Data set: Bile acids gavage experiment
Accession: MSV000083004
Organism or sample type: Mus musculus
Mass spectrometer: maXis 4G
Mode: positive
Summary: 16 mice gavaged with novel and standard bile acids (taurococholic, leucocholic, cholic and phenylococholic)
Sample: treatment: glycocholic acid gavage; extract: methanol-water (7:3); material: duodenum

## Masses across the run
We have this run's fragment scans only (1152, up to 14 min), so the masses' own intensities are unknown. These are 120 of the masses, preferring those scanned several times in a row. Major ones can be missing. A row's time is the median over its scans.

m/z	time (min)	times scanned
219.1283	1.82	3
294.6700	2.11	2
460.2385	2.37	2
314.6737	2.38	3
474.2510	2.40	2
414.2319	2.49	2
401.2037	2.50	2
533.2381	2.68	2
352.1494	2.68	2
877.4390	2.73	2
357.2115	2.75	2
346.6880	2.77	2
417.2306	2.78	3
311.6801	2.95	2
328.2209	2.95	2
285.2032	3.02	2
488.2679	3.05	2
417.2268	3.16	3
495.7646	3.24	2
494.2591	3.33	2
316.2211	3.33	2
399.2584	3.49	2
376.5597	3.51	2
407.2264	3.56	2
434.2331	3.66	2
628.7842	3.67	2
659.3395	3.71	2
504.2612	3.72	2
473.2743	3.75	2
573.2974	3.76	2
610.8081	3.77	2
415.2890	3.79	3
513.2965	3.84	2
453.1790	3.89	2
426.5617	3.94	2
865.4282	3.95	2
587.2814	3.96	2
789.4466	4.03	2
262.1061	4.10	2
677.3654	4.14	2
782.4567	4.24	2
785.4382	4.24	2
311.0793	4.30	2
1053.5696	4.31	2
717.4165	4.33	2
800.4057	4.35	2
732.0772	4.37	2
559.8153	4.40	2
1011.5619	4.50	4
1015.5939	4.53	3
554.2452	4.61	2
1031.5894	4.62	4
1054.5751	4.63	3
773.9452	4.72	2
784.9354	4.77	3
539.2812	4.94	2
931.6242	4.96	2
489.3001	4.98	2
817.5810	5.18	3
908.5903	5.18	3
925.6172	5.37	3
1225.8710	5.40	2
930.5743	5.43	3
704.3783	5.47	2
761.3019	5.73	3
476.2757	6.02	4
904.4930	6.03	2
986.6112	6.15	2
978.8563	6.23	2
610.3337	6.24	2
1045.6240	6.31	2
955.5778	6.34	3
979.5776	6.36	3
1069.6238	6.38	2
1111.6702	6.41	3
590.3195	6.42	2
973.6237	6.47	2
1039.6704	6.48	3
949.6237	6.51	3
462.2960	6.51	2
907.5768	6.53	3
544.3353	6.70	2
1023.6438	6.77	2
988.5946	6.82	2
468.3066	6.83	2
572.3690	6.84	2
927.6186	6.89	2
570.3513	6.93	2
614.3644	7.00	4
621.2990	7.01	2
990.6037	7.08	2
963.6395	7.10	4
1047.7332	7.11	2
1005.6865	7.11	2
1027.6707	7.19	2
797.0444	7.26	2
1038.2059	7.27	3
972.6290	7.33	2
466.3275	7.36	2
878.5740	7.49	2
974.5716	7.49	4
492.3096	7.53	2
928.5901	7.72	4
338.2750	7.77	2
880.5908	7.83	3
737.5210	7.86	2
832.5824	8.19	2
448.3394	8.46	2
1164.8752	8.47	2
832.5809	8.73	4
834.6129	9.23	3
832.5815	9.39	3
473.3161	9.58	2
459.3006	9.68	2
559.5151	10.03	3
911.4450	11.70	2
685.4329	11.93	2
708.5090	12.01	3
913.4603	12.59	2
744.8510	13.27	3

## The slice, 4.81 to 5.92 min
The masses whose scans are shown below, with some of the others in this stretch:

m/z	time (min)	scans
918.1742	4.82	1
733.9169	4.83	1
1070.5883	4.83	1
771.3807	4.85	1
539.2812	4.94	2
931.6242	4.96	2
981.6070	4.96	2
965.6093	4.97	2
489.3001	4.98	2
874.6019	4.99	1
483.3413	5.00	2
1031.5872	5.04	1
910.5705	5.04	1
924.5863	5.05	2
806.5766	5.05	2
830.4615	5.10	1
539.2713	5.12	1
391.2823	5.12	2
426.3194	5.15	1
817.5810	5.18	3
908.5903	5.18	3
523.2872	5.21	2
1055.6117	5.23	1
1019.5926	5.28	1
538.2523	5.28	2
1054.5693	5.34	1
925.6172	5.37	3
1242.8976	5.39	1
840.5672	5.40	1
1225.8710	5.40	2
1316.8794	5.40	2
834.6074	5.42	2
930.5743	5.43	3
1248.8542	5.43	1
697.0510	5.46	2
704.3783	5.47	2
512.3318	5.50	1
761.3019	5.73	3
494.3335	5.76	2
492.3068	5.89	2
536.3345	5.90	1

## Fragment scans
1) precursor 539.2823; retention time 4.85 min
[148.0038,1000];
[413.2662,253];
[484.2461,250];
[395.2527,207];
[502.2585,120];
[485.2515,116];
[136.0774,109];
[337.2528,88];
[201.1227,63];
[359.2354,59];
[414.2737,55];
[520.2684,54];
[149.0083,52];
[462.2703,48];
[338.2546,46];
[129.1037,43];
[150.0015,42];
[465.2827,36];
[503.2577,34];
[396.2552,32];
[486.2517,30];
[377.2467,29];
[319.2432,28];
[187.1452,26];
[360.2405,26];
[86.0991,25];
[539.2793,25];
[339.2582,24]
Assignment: Tentatively Taurocholic acid, CC(CCC(=O)NCCS(=O)(=O)O)C1CCC2C3C(O)CC4CC(O)CCC4(C)C3CC(O)C12C or a related isomer (C26H45NO7S, [M+Na]+). What was isolated is the M+1 isotope of that ion. (p = 0.67)

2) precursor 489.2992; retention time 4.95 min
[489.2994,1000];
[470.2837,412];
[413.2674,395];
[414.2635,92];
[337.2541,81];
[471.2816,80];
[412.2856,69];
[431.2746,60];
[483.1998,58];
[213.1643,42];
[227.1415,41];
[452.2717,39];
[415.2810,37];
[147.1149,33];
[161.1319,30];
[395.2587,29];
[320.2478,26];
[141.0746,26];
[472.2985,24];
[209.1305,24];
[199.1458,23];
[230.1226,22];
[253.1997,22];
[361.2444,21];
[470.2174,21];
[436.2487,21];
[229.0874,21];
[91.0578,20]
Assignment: Tentative composition C26H43NNaO6+. What was isolated is the M+1 isotope of that ion.

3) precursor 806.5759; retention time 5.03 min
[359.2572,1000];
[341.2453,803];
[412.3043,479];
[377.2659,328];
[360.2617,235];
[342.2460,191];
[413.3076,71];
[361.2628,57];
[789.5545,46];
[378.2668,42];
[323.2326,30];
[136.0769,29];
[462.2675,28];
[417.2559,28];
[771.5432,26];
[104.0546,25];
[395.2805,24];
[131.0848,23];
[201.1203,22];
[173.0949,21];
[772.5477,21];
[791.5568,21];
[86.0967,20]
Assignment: Tentative composition C46H80NO10+. Another ion of the same compound would help confirm this.

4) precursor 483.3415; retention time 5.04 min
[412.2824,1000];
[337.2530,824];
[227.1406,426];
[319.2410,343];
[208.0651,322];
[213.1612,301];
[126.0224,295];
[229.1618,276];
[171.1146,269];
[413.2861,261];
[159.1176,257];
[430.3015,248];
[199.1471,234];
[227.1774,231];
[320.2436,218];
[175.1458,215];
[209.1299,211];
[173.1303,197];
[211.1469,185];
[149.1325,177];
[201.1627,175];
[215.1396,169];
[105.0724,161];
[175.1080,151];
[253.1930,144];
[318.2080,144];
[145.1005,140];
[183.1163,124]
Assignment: Ion formula C26H47N2O6+; adduct and structure open. This scan alone may not settle the call.

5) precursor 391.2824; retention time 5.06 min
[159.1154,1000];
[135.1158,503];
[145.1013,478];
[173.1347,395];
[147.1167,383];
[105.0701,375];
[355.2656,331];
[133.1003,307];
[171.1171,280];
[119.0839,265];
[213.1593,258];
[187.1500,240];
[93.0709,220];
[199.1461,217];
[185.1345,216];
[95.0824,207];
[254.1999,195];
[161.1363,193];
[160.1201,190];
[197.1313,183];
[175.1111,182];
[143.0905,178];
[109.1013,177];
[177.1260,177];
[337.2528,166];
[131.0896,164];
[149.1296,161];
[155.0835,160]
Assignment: Ion formula C24H39O4+; adduct and structure open. This scan alone may not settle the call.

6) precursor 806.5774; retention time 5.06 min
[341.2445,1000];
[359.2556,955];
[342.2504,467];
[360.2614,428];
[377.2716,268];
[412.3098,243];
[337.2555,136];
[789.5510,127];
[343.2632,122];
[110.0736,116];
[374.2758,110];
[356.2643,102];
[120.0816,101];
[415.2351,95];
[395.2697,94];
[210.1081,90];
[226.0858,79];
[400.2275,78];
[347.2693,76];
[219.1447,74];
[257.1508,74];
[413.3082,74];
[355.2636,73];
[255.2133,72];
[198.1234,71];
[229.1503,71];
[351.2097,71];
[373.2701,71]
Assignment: Tentative composition C46H80NO10+. Another ion of the same compound would help confirm this.

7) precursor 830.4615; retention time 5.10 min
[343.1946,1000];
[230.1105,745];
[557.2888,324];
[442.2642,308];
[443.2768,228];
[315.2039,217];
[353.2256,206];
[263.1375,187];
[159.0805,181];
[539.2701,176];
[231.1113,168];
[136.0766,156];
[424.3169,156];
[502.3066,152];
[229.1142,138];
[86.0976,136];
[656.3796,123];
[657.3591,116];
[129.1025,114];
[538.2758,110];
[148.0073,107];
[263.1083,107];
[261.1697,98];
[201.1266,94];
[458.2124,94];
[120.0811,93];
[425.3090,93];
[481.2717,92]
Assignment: Fragments with one fitting formula: 129.1025 C6H13N2O+, 120.0811 C8H10N+.

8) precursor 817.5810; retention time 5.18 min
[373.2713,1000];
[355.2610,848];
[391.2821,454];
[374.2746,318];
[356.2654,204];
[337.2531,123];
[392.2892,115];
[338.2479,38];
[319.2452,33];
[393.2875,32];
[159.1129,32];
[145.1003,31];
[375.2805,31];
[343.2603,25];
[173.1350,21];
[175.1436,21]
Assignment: Ion formula C48H81O10+; adduct and structure open. This scan alone may not settle the call.

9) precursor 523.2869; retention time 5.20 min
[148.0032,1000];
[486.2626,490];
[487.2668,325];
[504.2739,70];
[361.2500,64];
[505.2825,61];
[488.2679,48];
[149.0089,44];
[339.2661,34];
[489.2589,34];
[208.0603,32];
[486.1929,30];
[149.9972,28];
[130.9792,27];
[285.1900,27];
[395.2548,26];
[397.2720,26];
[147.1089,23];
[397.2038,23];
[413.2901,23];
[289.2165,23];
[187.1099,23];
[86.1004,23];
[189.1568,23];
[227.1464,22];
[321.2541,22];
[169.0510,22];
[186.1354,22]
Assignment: Tentatively Taurochenodeoxycholic acid, CC(CCC(=O)NCCS(=O)(=O)O)C1CCC2C3C(O)CC4CC(O)CCC4(C)C3CCC12C or a related isomer (C26H45NO6S, [M+Na]+). (p = 0.54) Likely class: Steroids and steroid derivatives. What was isolated is the M+1 isotope of that ion.

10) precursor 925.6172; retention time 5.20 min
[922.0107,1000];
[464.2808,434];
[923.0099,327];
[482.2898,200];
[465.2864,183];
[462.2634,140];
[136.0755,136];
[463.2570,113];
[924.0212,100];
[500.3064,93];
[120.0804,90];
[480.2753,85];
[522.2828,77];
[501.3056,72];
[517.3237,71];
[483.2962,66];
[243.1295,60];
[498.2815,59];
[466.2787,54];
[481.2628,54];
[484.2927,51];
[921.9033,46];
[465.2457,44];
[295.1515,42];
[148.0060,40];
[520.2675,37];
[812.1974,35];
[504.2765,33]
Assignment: Fragments with one fitting formula: 136.0755 C8H10NO+, 120.0804 C8H10N+.

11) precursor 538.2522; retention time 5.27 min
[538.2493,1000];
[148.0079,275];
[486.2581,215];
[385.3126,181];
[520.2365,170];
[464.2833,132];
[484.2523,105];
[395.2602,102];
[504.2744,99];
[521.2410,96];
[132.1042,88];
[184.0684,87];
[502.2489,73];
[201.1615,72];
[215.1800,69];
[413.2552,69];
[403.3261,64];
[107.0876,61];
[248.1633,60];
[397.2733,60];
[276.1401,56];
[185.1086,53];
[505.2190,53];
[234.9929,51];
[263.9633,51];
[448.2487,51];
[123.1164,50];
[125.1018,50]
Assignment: Fragments with one fitting formula: 123.1164 C9H15+.

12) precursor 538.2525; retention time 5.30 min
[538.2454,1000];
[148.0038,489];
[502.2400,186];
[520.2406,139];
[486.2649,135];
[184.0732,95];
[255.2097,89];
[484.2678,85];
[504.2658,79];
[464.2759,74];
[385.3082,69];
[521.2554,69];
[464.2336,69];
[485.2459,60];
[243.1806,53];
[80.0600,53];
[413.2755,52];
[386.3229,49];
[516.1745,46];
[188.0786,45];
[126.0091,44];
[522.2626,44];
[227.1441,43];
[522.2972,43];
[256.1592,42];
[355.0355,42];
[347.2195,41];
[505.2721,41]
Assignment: Neutral losses: H2S to 504.2658.

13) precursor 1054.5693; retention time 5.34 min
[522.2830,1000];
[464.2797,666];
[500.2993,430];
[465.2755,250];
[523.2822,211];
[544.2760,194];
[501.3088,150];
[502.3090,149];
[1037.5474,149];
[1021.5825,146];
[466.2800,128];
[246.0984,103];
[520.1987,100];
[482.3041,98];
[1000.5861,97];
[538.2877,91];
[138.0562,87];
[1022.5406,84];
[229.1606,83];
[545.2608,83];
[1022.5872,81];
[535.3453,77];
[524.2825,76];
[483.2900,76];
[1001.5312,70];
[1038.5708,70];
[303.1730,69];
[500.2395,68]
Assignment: Neutral losses: NH3 to 1037.5474.

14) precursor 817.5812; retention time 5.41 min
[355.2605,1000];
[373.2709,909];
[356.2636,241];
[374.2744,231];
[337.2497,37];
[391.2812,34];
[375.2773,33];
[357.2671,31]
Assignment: Ion formula C48H81O10+; adduct and structure open. This scan alone may not settle the call.

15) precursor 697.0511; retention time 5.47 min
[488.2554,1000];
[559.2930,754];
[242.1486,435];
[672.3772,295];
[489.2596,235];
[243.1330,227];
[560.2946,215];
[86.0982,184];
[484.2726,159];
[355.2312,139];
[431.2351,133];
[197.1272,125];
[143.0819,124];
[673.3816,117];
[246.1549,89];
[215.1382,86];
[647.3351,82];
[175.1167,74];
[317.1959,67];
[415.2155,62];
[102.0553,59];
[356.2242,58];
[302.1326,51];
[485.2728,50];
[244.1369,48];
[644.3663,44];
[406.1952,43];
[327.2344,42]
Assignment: Fragments with one fitting formula: 143.0819 C6H11N2O2+, 102.0553 C4H8NO2+.

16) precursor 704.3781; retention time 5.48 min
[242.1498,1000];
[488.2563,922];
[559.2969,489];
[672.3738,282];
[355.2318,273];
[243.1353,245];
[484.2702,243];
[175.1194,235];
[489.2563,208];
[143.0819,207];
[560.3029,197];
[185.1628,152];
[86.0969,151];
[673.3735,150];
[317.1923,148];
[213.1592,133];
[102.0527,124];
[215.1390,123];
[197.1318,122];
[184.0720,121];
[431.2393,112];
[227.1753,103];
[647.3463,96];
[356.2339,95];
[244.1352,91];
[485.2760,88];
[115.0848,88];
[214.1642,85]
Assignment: Fragments with one fitting formula: 143.0819 C6H11N2O2+, 86.0969 C5H12N+.

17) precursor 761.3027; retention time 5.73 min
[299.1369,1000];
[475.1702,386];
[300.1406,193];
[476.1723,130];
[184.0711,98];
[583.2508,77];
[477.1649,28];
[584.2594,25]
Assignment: Tentatively Bilirubin glucuronide, C=CC1=C(C)C(=Cc2[nH]c(Cc3[nH]c(C=C4NC(=O)C(C)=C4C=C)c(C)c3CCC(=O)O)c(CCC(=O)OC3OC(C(=O)O)C(O)C(O)C3O)c2C)NC1=O or a related isomer (C39H44N4O12, [M+H]+). (p = 0.52). Likely class: Tetrapyrroles and derivatives.
Peaks:
  583.2508: C27H39N2O12+
  475.1702: C23H27N2O9+
  299.1369: C14H21NO6+•
  184.0711: C7H10N3O3+
Chance of each structure for C39H44N4O12 [M+H]+:
  Bilirubin glucuronide, C=CC1=C(C)C(=Cc2[nH]c(Cc3[nH]c(C=C4NC(=O)C(C)=C4C=C)c(C)c3CCC(=O)O)c(CCC(=O)OC3OC(C(=O)O)C(O)C(O)C3O)c2C)NC1=O: 23%
  mono(glucosyluronic acid)bilirubin, C=CC1=C(C)C(=Cc2[nH]c(Cc3[nH]c(C=C4NC(=O)C(C)=C4C=C)c(C)c3CCC(=O)OC3OC(C(=O)O)C(O)C(O)C3O)c(CCC(=O)O)c2C)NC1=O: 21%
  C=CC1=C(C)C(=Cc2[nH]c(Cc3[nH]c(C=C4NC(=O)C(C)=C4C=C)c(C)c3CCC(=O)O)c(CCC(=O)OC3C(O)C(O)OC(C(=O)O)C3O)c2C)NC1=O: 3%
  C=CC1=C(C)C(=Cc2[nH]c(Cc3[nH]c(C=C4NC(=O)C(C)=C4C=C)c(C)c3CCC(=O)O)c(CCC(=O)OC3C(O)OC(C(=O)O)C(O)C3O)c2C)NC1=O: 3%
  none of these: 50%

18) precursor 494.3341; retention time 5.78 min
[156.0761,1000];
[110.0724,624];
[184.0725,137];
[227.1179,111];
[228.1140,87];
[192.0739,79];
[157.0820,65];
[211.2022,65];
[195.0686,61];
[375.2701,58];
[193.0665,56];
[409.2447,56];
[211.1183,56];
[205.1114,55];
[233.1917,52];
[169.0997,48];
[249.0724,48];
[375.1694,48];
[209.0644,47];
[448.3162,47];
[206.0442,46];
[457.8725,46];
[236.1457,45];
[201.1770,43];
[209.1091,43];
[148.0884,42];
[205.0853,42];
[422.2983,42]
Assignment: Tentatively CCCCCCCCCCCCCC(=O)NCC(=O)NC(C)C(=O)NC(Cc1cnc[nH]1)C(=O)O or a related isomer (C25H43N5O5, [M+H]+). (p = 0.60). Likely class: Polypeptides.
Peaks:
  409.2447: C20H33N4O5+ (loss of C5H11N)
  227.1179: C14H15N2O+
  211.1183: C9H15N4O2+
  206.0442: C10H8NO4+
  205.0853: C12H13O3+
  156.0761: C6H10N3O2+

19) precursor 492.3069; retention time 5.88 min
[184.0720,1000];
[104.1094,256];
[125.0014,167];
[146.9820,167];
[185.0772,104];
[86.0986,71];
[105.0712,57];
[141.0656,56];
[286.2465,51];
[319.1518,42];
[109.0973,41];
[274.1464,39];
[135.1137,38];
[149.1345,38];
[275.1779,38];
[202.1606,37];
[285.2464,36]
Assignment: Ion C24H47NO7P+, likely [M+H]+ of C24H46NO7P; structure open. (p = 0.81) Likely class: Glycerophospholipids. This scan alone may not settle the call.

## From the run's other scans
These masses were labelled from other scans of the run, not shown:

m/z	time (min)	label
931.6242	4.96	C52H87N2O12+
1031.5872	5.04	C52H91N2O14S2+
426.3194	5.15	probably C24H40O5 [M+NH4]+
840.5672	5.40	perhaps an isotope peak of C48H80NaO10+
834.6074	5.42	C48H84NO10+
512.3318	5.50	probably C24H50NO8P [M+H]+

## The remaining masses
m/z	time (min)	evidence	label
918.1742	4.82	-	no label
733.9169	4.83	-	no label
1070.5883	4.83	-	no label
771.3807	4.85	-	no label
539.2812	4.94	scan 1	perhaps an isotope peak of C26H45NNaO7S+
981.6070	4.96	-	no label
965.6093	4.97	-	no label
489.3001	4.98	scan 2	perhaps an isotope peak of C26H43NNaO6+
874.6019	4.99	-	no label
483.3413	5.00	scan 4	probably C26H47N2O6+
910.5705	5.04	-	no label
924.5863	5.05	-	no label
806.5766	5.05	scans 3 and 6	tentatively C46H80NO10+
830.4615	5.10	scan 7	no label
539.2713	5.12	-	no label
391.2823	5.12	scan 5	probably C24H39O4+
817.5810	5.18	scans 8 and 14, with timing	probably [2M+H]+ of the molecule that gives 426.3194 (C24H40O5)
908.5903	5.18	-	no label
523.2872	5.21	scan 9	perhaps an isotope peak of C26H45NNaO6S+
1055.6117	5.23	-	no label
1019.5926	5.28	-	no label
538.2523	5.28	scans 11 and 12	no label
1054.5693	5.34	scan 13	no label
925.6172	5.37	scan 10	no label
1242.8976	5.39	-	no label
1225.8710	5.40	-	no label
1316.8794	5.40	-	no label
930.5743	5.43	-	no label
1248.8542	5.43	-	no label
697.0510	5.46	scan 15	no label
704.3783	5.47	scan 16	no label
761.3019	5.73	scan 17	tentatively Bilirubin glucuronide or an isomer, C39H44N4O12 [M+H]+
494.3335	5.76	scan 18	tentatively CCCCCCCCCCCCCC(=O)NCC(=O)NC(C)C(=O)NC(Cc1cnc[nH]1)C(=O)O or an isomer, C25H43N5O5 [M+H]+
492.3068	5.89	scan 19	probably C24H46NO7P [M+H]+
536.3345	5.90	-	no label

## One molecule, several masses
- At 5.15 min, 2 masses probably come from one molecule, C24H40O5: 426.3194 [M+NH4]+ and 817.5810 [2M+H]+.